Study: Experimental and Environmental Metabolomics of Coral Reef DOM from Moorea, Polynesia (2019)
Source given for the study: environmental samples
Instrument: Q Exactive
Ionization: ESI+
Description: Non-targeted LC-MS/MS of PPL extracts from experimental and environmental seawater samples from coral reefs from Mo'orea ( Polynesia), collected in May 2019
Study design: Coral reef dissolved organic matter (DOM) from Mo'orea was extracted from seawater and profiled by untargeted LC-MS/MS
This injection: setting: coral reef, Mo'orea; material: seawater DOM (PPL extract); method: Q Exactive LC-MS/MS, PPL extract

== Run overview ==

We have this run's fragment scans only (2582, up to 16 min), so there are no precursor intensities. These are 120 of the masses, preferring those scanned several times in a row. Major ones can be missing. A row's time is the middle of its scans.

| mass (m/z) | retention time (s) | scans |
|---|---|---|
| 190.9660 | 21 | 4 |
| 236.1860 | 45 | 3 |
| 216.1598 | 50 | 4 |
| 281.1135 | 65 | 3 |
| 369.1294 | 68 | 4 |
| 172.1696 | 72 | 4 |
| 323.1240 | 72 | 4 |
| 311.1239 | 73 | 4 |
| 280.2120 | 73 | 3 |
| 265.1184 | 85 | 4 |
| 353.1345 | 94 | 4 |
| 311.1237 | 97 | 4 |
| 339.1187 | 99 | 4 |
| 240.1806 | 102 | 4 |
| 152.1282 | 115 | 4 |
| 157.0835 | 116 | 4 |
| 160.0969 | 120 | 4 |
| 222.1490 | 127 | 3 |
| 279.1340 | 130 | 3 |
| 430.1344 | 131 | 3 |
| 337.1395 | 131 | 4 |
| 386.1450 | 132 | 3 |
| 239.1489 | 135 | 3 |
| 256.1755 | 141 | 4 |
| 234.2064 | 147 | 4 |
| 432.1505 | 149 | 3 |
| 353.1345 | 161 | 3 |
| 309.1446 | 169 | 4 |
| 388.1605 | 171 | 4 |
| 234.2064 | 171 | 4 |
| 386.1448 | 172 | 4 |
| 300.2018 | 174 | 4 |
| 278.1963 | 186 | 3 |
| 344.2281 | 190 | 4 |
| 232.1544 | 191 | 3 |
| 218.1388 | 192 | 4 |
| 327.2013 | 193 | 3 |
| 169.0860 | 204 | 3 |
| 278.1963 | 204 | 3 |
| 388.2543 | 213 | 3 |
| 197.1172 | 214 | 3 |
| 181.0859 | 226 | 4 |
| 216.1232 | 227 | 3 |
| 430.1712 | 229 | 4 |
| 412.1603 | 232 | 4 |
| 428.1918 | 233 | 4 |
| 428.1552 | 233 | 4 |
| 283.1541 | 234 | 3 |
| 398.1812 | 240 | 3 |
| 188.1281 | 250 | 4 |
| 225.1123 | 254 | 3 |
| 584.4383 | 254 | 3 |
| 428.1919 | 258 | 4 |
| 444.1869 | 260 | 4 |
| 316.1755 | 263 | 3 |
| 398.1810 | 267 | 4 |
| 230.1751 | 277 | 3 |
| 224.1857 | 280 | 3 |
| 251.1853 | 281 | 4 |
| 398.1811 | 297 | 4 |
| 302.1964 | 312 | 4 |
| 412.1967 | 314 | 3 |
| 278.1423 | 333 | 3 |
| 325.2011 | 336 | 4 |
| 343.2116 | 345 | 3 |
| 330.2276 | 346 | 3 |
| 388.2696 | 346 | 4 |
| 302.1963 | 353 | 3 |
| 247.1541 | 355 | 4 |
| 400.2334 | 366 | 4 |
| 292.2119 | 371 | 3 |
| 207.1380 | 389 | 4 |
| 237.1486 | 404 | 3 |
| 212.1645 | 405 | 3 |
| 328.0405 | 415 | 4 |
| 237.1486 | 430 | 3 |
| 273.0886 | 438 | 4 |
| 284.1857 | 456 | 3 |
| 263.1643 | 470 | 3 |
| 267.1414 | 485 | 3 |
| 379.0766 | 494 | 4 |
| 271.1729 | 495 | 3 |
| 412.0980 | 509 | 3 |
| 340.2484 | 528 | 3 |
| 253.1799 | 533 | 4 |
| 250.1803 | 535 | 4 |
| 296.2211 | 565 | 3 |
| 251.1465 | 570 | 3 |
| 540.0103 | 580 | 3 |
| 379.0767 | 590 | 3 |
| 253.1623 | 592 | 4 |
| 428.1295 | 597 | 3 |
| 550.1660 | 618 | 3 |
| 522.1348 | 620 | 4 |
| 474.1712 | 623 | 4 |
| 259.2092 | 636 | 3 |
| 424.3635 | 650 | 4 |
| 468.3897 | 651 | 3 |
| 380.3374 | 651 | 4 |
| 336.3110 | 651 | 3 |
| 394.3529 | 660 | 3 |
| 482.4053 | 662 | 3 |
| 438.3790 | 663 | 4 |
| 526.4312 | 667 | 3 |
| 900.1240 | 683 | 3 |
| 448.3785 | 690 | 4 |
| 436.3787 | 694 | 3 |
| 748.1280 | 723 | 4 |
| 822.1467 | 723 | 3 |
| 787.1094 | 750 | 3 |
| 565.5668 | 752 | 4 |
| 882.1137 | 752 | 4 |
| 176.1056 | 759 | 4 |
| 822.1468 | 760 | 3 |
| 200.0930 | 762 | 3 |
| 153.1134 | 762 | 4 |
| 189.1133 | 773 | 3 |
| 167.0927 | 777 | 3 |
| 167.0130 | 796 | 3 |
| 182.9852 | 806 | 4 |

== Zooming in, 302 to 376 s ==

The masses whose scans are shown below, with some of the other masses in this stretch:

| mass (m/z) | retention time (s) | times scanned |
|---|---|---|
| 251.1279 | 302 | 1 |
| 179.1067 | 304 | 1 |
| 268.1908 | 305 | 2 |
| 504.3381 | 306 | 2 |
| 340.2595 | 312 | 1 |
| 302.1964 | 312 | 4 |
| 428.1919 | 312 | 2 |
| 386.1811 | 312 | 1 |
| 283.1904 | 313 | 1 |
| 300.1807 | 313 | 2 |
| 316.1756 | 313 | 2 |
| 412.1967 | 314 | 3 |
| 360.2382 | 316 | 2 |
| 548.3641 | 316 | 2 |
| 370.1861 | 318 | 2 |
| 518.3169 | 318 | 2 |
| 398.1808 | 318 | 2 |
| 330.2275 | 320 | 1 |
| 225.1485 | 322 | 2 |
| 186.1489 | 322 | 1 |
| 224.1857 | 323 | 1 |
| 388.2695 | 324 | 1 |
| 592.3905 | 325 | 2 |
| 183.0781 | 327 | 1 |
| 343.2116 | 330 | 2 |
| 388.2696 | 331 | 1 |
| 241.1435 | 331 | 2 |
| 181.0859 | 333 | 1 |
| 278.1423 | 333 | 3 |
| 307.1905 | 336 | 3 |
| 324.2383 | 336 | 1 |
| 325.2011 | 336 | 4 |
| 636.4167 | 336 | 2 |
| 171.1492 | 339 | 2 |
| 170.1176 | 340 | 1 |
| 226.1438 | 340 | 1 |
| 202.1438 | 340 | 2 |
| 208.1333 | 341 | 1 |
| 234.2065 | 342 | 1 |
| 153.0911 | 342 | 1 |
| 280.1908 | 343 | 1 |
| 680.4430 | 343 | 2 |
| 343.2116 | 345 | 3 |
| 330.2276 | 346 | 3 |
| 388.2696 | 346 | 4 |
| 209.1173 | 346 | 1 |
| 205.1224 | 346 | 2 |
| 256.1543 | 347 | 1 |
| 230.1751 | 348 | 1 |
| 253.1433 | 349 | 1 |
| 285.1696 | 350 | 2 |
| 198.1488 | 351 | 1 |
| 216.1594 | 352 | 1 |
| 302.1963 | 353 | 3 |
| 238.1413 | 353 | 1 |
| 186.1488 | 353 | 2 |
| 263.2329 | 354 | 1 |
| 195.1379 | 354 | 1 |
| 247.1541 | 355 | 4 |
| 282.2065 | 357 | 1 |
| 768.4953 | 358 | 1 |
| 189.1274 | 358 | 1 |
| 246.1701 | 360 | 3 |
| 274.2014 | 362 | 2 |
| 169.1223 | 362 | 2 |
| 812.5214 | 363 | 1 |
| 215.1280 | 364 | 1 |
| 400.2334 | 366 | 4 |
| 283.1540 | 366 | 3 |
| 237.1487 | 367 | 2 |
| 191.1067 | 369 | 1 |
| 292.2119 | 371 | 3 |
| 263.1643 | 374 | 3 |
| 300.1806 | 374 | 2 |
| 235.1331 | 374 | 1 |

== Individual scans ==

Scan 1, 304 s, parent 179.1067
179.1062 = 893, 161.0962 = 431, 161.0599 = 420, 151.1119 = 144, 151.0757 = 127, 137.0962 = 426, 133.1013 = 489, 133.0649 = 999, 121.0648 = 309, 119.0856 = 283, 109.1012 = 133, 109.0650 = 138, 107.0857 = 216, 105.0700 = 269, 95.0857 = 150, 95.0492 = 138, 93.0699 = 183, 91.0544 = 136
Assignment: Composition C11H15O2+; not identified further. A better scan would help confirm this.
Fragment ions: 179.1062: precursor | 161.0962: C11H13O+ | 151.1119: C10H15O+ | 151.0757: C9H11O2+ | 137.0962: C9H13O+ | 133.1013: C10H13+ | 133.0649: C9H9O+ | 121.0648: C8H9O+ | 119.0856: C9H11+ | 109.1012: C8H13+ | 109.0650: C7H9O+ | 107.0857: C8H11+ | 105.0700: C8H9+ | 95.0857: C7H11+ | 95.0492: C6H7O+ | 93.0699: C7H9+ | 91.0544: C7H7+

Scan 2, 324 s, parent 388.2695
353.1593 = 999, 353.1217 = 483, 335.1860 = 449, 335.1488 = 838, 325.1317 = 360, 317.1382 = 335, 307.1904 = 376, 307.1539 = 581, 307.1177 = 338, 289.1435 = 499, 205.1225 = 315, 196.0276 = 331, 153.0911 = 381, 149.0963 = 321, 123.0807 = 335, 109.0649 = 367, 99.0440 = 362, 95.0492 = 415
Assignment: Tentative composition C20H38NO6+. A better scan would help confirm this.

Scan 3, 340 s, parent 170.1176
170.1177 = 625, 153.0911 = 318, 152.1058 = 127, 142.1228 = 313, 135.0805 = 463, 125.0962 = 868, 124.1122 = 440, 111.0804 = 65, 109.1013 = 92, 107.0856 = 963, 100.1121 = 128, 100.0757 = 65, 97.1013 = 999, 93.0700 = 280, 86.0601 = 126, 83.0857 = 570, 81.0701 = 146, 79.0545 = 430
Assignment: Composition C9H16NO2+; not identified further. May be an in-source fragment.
Fragment ions: 170.1177: precursor | 153.0911: C9H13O2+ | 142.1228: C8H16NO+ | 135.0805: C9H11O+ | 125.0962: C8H13O+ | 124.1122: C8H14N+ | 111.0804: C7H11O+ | 109.1013: C8H13+ | 107.0856: C8H11+ | 100.1121: C6H14N+ | 100.0757: C5H10NO+ | 97.1013: C7H13+ | 93.0700: C7H9+ | 86.0601: C4H8NO+ | 83.0857: C6H11+ | 81.0701: C6H9+ | 79.0545: C6H7+

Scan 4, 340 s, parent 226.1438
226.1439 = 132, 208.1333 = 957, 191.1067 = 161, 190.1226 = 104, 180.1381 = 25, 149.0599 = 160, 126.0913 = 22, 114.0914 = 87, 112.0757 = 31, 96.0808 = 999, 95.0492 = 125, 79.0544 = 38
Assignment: Composition C12H20NO3+; not identified further.
Fragment ions: 226.1439: precursor | 208.1333: C12H18NO2+ | 191.1067: C12H15O2+ | 190.1226: C12H16NO+ | 149.0599: C9H9O2+ | 114.0914: C6H12NO+ | 96.0808: C6H10N+ | 95.0492: C6H7O+

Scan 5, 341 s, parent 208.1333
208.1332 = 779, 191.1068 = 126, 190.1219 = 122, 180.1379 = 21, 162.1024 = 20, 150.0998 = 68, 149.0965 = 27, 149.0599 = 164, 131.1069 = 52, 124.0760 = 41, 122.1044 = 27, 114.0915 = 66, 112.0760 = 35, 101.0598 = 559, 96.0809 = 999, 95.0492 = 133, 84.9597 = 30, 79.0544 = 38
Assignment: Composition C12H18NO2+; not identified further.
Fragment ions: 208.1332: precursor | 191.1068: C12H15O2+ | 190.1219: C12H16NO+ | 149.0599: C9H9O2+ | 131.1069: C7H15O2+ | 124.0760: C7H10NO+ | 114.0915: C6H12NO+ | 101.0598: C5H9O2+ | 96.0809: C6H10N+ | 95.0492: C6H7O+

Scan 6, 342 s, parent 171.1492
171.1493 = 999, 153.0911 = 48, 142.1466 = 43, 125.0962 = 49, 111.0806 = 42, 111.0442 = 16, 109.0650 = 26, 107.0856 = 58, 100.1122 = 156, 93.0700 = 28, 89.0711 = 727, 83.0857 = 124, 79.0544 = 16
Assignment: C9H19N2O+; most likely C9H18N2O as [M+H]+. No structure assigned.
Fragment ions: 171.1493: precursor | 125.0962: C8H13O+ | 111.0806: C7H11O+ | 107.0856: C8H11+ | 100.1122: C6H14N+ | 89.0711: C3H9N2O+ | 83.0857: C6H11+

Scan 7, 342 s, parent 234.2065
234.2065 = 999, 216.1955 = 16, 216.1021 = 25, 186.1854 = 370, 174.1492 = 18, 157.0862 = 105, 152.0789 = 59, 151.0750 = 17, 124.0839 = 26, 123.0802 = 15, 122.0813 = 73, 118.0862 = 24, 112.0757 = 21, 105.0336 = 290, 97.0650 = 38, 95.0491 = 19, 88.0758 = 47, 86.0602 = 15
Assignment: Composition C12H28NO3+; not identified further.
Fragment ions: 234.2065: precursor | 216.1955: C12H26NO2+ | 186.1854: C11H24NO+ | 174.1492: C9H20NO2+ | 123.0802: C8H11O+ | 122.0813: C4H12NO3+ | 118.0862: C5H12NO2+ | 112.0757: C6H10NO+ | 97.0650: C6H9O+ | 95.0491: C6H7O+ | 88.0758: C4H10NO+

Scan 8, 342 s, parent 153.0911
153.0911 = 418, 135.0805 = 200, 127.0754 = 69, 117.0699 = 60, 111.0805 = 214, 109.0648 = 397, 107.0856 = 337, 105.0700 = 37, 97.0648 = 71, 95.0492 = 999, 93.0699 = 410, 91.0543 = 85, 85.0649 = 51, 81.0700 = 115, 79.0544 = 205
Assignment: Composition C9H13O2+; not identified further.
Fragment ions: 153.0911: precursor | 135.0805: C9H11O+ | 127.0754: C7H11O2+ | 117.0699: C9H9+ | 111.0805: C7H11O+ | 109.0648: C7H9O+ | 107.0856: C8H11+ | 97.0648: C6H9O+ | 95.0492: C6H7O+ | 93.0699: C7H9+ | 91.0543: C7H7+ | 85.0649: C5H9O+ | 81.0700: C6H9+ | 79.0544: C6H7+

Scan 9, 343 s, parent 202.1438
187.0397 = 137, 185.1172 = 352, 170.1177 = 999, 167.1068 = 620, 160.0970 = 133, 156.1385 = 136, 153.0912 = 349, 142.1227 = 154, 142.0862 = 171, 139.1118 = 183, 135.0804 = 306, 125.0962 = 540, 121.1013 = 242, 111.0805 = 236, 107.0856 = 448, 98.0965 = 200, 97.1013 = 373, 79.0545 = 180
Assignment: Composition C10H20NO3+; not identified further.
Fragment ions: 185.1172: C10H17O3+ | 170.1177: C9H16NO2+ | 167.1068: C10H15O2+ | 160.0970: C7H14NO3+ | 156.1385: C9H18NO+ | 153.0912: C9H13O2+ | 142.1227: C8H16NO+ | 142.0862: C7H12NO2+ | 139.1118: C9H15O+ | 135.0804: C9H11O+ | 125.0962: C8H13O+ | 111.0805: C7H11O+ | 107.0856: C8H11+ | 98.0965: C6H12N+ | 97.1013: C7H13+ | 79.0545: C6H7+

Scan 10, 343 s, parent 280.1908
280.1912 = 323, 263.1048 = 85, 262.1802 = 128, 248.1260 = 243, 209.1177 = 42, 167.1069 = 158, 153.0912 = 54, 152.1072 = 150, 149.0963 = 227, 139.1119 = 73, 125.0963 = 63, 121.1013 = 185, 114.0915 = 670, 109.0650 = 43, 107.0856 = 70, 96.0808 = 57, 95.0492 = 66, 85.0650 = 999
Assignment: Composition C16H26NO3+; not identified further.
Fragment ions: 280.1912: precursor | 262.1802: C16H24NO2+ | 209.1177: C12H17O3+ | 167.1069: C10H15O2+ | 153.0912: C9H13O2+ | 152.1072: C9H14NO+ | 149.0963: C10H13O+ | 139.1119: C9H15O+ | 125.0963: C8H13O+ | 114.0915: C6H12NO+ | 109.0650: C7H9O+ | 107.0856: C8H11+ | 96.0808: C6H10N+ | 95.0492: C6H7O+ | 85.0650: C5H9O+

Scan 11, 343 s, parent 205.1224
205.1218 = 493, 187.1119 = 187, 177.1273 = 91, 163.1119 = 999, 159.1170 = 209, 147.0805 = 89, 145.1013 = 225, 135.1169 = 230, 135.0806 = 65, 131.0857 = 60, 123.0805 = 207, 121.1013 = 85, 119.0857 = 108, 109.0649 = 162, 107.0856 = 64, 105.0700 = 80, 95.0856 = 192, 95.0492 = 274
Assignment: Composition C13H17O2+; not identified further.
Fragment ions: 205.1218: precursor | 187.1119: C13H15O+ | 177.1273: C12H17O+ | 163.1119: C11H15O+ | 159.1170: C12H15+ | 147.0805: C10H11O+ | 145.1013: C11H13+ | 135.1169: C10H15+ | 135.0806: C9H11O+ | 131.0857: C10H11+ | 123.0805: C8H11O+ | 119.0857: C9H11+ | 109.0649: C7H9O+ | 107.0856: C8H11+ | 105.0700: C8H9+ | 95.0856: C7H11+ | 95.0492: C6H7O+

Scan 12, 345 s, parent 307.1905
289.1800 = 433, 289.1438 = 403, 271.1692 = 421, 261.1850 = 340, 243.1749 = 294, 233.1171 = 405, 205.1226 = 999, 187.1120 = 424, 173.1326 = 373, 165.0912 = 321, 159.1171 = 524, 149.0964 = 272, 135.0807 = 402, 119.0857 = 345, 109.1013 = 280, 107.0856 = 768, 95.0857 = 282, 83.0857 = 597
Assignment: Composition C18H27O4+; not identified further.
Fragment ions: 289.1800: C18H25O3+ | 271.1692: C18H23O2+ | 261.1850: C17H25O2+ | 243.1749: C17H23O+ | 233.1171: C14H17O3+ | 205.1226: C13H17O2+ | 187.1120: C13H15O+ | 173.1326: C13H17+ | 165.0912: C10H13O2+ | 159.1171: C12H15+ | 149.0964: C10H13O+ | 135.0807: C9H11O+ | 119.0857: C9H11+ | 109.1013: C8H13+ | 107.0856: C8H11+ | 95.0857: C7H11+ | 83.0857: C6H11+

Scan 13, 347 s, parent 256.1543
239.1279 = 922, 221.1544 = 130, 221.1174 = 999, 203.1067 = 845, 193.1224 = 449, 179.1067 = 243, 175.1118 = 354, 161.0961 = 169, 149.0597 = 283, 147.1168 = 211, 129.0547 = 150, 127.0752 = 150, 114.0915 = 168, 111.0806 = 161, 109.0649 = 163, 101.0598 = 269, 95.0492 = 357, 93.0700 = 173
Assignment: Composition C13H22NO4+; not identified further.
Fragment ions: 239.1279: C13H19O4+ | 221.1174: C13H17O3+ | 203.1067: C13H15O2+ | 193.1224: C12H17O2+ | 179.1067: C11H15O2+ | 175.1118: C12H15O+ | 161.0961: C11H13O+ | 147.1168: C11H15+ | 129.0547: C6H9O3+ | 127.0752: C7H11O2+ | 111.0806: C7H11O+ | 109.0649: C7H9O+ | 101.0598: C5H9O2+ | 95.0492: C6H7O+ | 93.0700: C7H9+

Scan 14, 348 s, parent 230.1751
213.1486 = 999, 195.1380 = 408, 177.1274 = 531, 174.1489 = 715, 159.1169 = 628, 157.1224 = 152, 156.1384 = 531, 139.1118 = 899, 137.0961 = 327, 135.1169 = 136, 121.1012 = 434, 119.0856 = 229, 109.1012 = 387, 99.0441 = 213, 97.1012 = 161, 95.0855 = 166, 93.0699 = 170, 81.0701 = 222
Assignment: Composition C12H24NO3+; not identified further.
Fragment ions: 213.1486: C12H21O3+ | 195.1380: C12H19O2+ | 177.1274: C12H17O+ | 174.1489: C9H20NO2+ | 159.1169: C12H15+ | 157.1224: C9H17O2+ | 156.1384: C9H18NO+ | 139.1118: C9H15O+ | 137.0961: C9H13O+ | 135.1169: C10H15+ | 119.0856: C9H11+ | 109.1012: C8H13+ | 99.0441: C5H7O2+ | 97.1012: C7H13+ | 95.0855: C7H11+ | 93.0699: C7H9+ | 81.0701: C6H9+

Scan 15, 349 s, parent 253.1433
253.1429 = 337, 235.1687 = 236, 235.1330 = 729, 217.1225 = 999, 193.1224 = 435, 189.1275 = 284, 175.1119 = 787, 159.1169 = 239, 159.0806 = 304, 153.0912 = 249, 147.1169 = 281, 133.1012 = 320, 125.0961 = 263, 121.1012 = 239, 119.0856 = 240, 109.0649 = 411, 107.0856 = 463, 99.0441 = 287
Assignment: Level 3: related to the [M+H-H2O]+ ion of artemisinin, CC1CCC2C(C)C(=O)OC3OC4(C)CCC1C32OO4, with -C (-12.0000 Da). Ion formula C14H21O4+. The formula is firmer than the structure.
Fragment ions: 253.1429: precursor | 235.1330: C14H19O3+ | 217.1225: C14H17O2+ | 193.1224: C12H17O2+ | 189.1275: C13H17O+ | 175.1119: C12H15O+ | 159.1169: C12H15+ | 159.0806: C11H11O+ | 153.0912: C9H13O2+ | 147.1169: C11H15+ | 133.1012: C10H13+ | 119.0856: C9H11+ | 109.0649: C7H9O+ | 107.0856: C8H11+ | 99.0441: C5H7O2+

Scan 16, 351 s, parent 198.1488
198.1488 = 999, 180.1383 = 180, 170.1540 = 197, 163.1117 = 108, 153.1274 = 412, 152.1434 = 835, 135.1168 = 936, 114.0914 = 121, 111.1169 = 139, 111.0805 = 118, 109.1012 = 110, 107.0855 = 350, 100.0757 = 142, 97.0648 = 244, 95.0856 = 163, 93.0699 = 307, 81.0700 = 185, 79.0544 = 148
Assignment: Composition C11H20NO2+; not identified further.
Fragment ions: 198.1488: precursor | 180.1383: C11H18NO+ | 170.1540: C10H20NO+ | 163.1117: C11H15O+ | 153.1274: C10H17O+ | 152.1434: C10H18N+ | 135.1168: C10H15+ | 114.0914: C6H12NO+ | 111.1169: C8H15+ | 111.0805: C7H11O+ | 109.1012: C8H13+ | 107.0855: C8H11+ | 100.0757: C5H10NO+ | 97.0648: C6H9O+ | 95.0856: C7H11+ | 93.0699: C7H9+ | 81.0700: C6H9+ | 79.0544: C6H7+

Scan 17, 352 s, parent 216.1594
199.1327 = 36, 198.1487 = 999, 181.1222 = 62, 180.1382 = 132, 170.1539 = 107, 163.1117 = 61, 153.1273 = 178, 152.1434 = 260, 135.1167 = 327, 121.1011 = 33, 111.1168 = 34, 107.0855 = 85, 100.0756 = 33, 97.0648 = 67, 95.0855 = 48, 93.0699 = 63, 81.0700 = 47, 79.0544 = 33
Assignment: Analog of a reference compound (CCCC(C)CC(CN)CC(=O)O); mass difference +27.9949, +CO. Likely C11H21NO3, observed as [M+H]+. The formula is firmer than the structure.
Fragment ions: 199.1327: C11H19O3+ | 198.1487: C11H20NO2+ | 181.1222: C11H17O2+ | 180.1382: C11H18NO+ | 170.1539: C10H20NO+ | 163.1117: C11H15O+ | 153.1273: C10H17O+ | 152.1434: C10H18N+ | 135.1167: C10H15+ | 111.1168: C8H15+ | 107.0855: C8H11+ | 100.0756: C5H10NO+ | 97.0648: C6H9O+ | 95.0855: C7H11+ | 93.0699: C7H9+ | 81.0700: C6H9+ | 79.0544: C6H7+

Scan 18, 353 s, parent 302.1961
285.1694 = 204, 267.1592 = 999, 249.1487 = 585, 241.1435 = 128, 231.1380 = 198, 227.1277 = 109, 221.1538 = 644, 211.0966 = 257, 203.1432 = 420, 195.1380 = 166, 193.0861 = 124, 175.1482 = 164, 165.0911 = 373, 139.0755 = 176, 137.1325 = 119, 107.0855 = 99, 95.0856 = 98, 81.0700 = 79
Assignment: C15H28NO5+; most likely C15H24O5 as [M+NH4]+. No structure assigned.
Fragment ions: 285.1694: C15H25O5+ | 267.1592: C15H23O4+ | 249.1487: C15H21O3+ | 241.1435: C13H21O4+ | 231.1380: C15H19O2+ | 227.1277: C12H19O4+ | 221.1538: C14H21O2+ | 203.1432: C14H19O+ | 195.1380: C12H19O2+ | 175.1482: C13H19+ | 165.0911: C10H13O2+ | 139.0755: C8H11O2+ | 137.1325: C10H17+ | 107.0855: C8H11+ | 95.0856: C7H11+ | 81.0700: C6H9+

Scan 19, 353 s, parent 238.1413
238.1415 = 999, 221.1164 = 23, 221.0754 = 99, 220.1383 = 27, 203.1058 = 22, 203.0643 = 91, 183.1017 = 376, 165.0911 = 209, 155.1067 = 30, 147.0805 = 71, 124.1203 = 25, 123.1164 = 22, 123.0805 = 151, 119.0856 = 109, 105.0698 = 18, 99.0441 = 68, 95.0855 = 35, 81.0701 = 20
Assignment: Elutes with scan 17, and together they fit one molecule, C11H21NO3, as [M+H]+ there and [M+Na]+ here. So this ion is probably C11H21NNaO3+.
Fragment ions: 238.1415: precursor | 183.1017: C10H15O3+ | 165.0911: C10H13O2+ | 155.1067: C9H15O2+ | 147.0805: C10H11O+ | 123.1164: C9H15+ | 123.0805: C8H11O+ | 119.0856: C9H11+ | 105.0698: C8H9+ | 99.0441: C5H7O2+ | 95.0855: C7H11+ | 81.0701: C6H9+

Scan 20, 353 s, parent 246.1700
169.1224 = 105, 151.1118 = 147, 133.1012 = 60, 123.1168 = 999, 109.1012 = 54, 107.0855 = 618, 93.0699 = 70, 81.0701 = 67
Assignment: Composition C12H24NO4+; not identified further.
Fragment ions: 169.1224: C10H17O2+ | 151.1118: C10H15O+ | 133.1012: C10H13+ | 123.1168: C9H15+ | 109.1012: C8H13+ | 107.0855: C8H11+ | 93.0699: C7H9+ | 81.0701: C6H9+

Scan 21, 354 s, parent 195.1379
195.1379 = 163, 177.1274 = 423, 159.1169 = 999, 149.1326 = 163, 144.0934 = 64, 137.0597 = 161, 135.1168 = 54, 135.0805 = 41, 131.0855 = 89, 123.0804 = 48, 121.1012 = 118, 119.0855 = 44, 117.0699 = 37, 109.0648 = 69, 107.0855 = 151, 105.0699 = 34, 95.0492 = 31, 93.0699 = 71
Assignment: Composition C12H19O2+; not identified further.
Fragment ions: 195.1379: precursor | 177.1274: C12H17O+ | 159.1169: C12H15+ | 149.1326: C11H17+ | 137.0597: C8H9O2+ | 135.1168: C10H15+ | 135.0805: C9H11O+ | 131.0855: C10H11+ | 123.0804: C8H11O+ | 119.0855: C9H11+ | 109.0648: C7H9O+ | 107.0855: C8H11+ | 93.0699: C7H9+

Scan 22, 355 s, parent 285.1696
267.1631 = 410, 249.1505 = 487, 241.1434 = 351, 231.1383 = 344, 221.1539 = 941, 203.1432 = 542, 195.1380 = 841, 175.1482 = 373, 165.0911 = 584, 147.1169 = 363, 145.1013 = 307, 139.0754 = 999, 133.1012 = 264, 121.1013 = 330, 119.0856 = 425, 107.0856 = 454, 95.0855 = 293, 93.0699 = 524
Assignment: Elutes with scan 18, and together they fit one molecule, C15H24O5, as [M+NH4]+ there and [M+H]+ here. The ion is then C15H25O5+.
Fragment ions: 241.1434: C13H21O4+ | 231.1383: C15H19O2+ | 221.1539: C14H21O2+ | 203.1432: C14H19O+ | 195.1380: C12H19O2+ | 175.1482: C13H19+ | 165.0911: C10H13O2+ | 147.1169: C11H15+ | 145.1013: C11H13+ | 139.0754: C8H11O2+ | 133.1012: C10H13+ | 119.0856: C9H11+ | 107.0856: C8H11+ | 95.0855: C7H11+ | 93.0699: C7H9+

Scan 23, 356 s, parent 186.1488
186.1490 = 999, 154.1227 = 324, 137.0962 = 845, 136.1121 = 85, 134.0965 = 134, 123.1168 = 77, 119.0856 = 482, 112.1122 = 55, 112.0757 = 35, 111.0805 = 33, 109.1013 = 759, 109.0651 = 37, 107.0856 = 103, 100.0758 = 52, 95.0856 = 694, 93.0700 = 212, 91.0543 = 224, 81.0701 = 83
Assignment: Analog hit: gabapentin | NCC1(CC(=O)O)CCCCC1 | [M+H]+ | delta +14.0157 | +CH2. Formula C10H19NO2, [M+H]+. The formula is firmer than the structure.
Fragment ions: 186.1490: precursor | 154.1227: C9H16NO+ | 137.0962: C9H13O+ | 136.1121: C9H14N+ | 123.1168: C9H15+ | 119.0856: C9H11+ | 112.1122: C7H14N+ | 109.1013: C8H13+ | 107.0856: C8H11+ | 95.0856: C7H11+ | 93.0700: C7H9+ | 91.0543: C7H7+ | 81.0701: C6H9+

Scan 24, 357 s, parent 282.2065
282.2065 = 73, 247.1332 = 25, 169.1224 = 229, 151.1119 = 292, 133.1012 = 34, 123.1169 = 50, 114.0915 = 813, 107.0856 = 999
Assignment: Composition C16H28NO3+; not identified further.
Fragment ions: 282.2065: precursor | 169.1224: C10H17O2+ | 151.1119: C10H15O+ | 123.1169: C9H15+ | 114.0915: C6H12NO+ | 107.0856: C8H11+

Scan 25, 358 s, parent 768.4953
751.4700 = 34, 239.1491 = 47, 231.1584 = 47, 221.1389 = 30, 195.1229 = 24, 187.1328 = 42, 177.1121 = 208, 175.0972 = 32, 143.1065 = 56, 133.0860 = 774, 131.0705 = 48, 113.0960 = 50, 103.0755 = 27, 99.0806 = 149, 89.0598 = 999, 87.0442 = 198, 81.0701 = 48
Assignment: C34H74NO17+; most likely C34H70O17 as [M+NH4]+. No structure assigned.
Chance of each structure for C34H70O17 [M+NH4]+: CCC(CO)(COCCOCCOCCOCCOCCOCCOCCO)COCCOCCOCCOCCOCCOCCOCCO (in silico) (0.07) | CCC(COCCOCCOCCOCCO)(COCCOCCOCCOCCOCCO)COCCOCCOCCOCCOCCO (in silico) (0.04) | other (0.89)
Fragment ions: 239.1491: C10H23O6+ | 231.1584: C12H23O4+ | 187.1328: C10H19O3+ | 177.1121: C8H17O4+ | 143.1065: C8H15O2+ | 133.0860: C6H13O3+ | 131.0705: C6H11O3+ | 113.0960: C7H13O+ | 99.0806: C6H11O+ | 89.0598: C4H9O2+ | 87.0442: C4H7O2+ | 81.0701: C6H9+

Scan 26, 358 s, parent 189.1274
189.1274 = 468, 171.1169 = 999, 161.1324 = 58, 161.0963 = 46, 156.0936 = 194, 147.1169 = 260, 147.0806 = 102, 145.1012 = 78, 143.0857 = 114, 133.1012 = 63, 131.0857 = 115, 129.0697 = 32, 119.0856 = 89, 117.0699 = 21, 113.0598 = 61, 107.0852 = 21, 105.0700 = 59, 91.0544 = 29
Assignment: Composition C13H17O+; not identified further.
Fragment ions: 189.1274: precursor | 171.1169: C13H15+ | 161.1324: C12H17+ | 161.0963: C11H13O+ | 156.0936: C12H12+• | 147.1169: C11H15+ | 147.0806: C10H11O+ | 145.1012: C11H13+ | 143.0857: C11H11+ | 133.1012: C10H13+ | 131.0857: C10H11+ | 119.0856: C9H11+ | 105.0700: C8H9+

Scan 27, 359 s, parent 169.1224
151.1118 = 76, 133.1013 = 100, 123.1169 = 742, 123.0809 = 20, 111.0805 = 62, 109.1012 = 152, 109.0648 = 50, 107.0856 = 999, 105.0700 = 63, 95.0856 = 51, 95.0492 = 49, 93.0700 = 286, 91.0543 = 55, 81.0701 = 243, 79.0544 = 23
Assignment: Composition C10H17O2+; not identified further.
Fragment ions: 151.1118: C10H15O+ | 133.1013: C10H13+ | 123.1169: C9H15+ | 111.0805: C7H11O+ | 109.1012: C8H13+ | 109.0648: C7H9O+ | 107.0856: C8H11+ | 105.0700: C8H9+ | 95.0856: C7H11+ | 95.0492: C6H7O+ | 93.0700: C7H9+ | 91.0543: C7H7+ | 81.0701: C6H9+

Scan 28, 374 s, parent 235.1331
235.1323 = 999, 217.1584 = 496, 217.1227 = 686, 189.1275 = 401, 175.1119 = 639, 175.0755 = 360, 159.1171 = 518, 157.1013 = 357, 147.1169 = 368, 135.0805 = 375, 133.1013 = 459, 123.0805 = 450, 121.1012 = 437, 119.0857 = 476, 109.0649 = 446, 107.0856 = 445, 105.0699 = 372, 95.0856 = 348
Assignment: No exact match. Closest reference: Eremofortin B, C=C(C)C1CC2(C)C(=CC1=O)C1OC1C(O)C2C ([M+H]+ 249.1485), shifted by -14.0157 (-CH2). Ion C14H19O3+, neutral C14H18O3. Most simply one CH2 fewer (demethylated form or lower homolog), position undetermined. The link is tentative.
Fragment ions: 235.1323: precursor | 217.1227: C14H17O2+ | 189.1275: C13H17O+ | 175.1119: C12H15O+ | 175.0755: C11H11O2+ | 159.1171: C12H15+ | 157.1013: C12H13+ | 147.1169: C11H15+ | 135.0805: C9H11O+ | 133.1013: C10H13+ | 123.0805: C8H11O+ | 119.0857: C9H11+ | 109.0649: C7H9O+ | 107.0856: C8H11+ | 105.0699: C8H9+ | 95.0856: C7H11+

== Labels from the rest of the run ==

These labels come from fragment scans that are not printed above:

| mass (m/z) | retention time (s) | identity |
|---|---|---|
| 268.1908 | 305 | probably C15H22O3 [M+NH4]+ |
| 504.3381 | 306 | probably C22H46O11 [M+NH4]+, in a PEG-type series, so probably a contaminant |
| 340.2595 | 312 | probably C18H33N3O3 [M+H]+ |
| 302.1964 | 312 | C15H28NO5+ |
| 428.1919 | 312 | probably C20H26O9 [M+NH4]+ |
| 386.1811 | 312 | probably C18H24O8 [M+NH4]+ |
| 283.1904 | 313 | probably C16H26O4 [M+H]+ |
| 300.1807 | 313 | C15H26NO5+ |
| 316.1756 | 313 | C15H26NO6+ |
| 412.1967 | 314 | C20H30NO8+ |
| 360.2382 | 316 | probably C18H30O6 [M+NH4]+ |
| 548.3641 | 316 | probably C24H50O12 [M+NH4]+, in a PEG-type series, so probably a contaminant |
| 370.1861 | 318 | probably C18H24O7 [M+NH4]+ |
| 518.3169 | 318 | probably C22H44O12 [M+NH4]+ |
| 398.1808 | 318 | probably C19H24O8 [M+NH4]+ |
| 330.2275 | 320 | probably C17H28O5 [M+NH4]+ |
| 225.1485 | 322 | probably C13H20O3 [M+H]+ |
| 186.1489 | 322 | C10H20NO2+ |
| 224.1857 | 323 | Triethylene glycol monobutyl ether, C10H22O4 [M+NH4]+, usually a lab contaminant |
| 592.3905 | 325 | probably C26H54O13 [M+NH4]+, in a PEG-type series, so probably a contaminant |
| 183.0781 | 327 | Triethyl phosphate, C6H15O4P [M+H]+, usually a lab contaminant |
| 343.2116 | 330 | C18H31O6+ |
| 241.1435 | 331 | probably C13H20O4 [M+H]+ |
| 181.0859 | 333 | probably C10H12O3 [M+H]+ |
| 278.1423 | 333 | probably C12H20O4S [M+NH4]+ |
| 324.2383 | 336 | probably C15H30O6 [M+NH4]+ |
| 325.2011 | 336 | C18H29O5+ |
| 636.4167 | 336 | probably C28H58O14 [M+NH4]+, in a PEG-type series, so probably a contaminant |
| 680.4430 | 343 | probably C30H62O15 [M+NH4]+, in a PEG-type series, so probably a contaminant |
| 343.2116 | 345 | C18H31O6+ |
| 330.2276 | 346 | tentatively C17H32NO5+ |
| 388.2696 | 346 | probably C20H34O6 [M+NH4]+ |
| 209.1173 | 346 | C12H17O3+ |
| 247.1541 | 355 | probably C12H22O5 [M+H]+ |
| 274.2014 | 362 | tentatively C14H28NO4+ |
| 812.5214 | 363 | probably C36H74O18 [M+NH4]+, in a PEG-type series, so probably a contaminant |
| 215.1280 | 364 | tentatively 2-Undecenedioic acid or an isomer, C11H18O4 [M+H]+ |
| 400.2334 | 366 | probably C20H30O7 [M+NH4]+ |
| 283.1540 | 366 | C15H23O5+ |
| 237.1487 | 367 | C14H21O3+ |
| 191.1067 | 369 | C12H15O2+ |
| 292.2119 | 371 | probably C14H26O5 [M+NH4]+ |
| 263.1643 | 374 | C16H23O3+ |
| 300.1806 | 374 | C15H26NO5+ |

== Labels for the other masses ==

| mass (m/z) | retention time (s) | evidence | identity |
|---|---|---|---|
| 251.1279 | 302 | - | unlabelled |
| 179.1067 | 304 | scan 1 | probably C11H15O2+ |
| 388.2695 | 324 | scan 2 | tentatively C20H38NO6+ |
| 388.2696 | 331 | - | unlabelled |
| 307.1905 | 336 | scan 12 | C18H27O4+ |
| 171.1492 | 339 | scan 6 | probably C9H18N2O [M+H]+ |
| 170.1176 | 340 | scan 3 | C9H16NO2+ |
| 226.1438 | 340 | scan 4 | C12H20NO3+ |
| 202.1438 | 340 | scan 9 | C10H20NO3+ |
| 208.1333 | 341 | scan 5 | C12H18NO2+ |
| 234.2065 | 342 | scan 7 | C12H28NO3+ |
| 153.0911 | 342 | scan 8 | C9H13O2+ |
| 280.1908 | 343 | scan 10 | C16H26NO3+ |
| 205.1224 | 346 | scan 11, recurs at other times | C13H17O2+ (perhaps background, or a peak's tail) |
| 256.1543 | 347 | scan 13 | C13H22NO4+ |
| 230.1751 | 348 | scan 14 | C12H24NO3+ |
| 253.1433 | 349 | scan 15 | C14H21O4+ |
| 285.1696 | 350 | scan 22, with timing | probably [M+H]+ of the molecule that gives 302.1963 (C15H24O5) |
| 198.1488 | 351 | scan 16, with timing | probably [M+H-H2O]+ of the molecule that gives 216.1594 (C11H21NO3) |
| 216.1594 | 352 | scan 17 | probably C11H21NO3 [M+H]+ |
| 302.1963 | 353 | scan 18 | probably C15H24O5 [M+NH4]+ |
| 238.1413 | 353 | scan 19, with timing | probably [M+Na]+ of the molecule that gives 216.1594 (C11H21NO3) |
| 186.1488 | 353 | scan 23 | probably C10H19NO2 [M+H]+ |
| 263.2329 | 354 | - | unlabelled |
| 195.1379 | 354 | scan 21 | C12H19O2+ |
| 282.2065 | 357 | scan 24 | C16H28NO3+ |
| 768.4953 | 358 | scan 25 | probably C34H70O17 [M+NH4]+, in a PEG-type series, so probably a contaminant |
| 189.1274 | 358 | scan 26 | C13H17O+ |
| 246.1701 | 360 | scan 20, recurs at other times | C12H24NO4+ (perhaps background, or a peak's tail) |
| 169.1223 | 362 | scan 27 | C10H17O2+ |
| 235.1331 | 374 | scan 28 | probably C14H18O3 [M+H]+ |

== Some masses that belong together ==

- At 352 s, 3 masses probably come from one molecule, C11H21NO3: 216.1594 [M+H]+, 238.1413 [M+Na]+ and 198.1488 [M+H-H2O]+.
- At 353 s, 2 masses probably come from one molecule, C15H24O5: 302.1963 [M+NH4]+ and 285.1696 [M+H]+.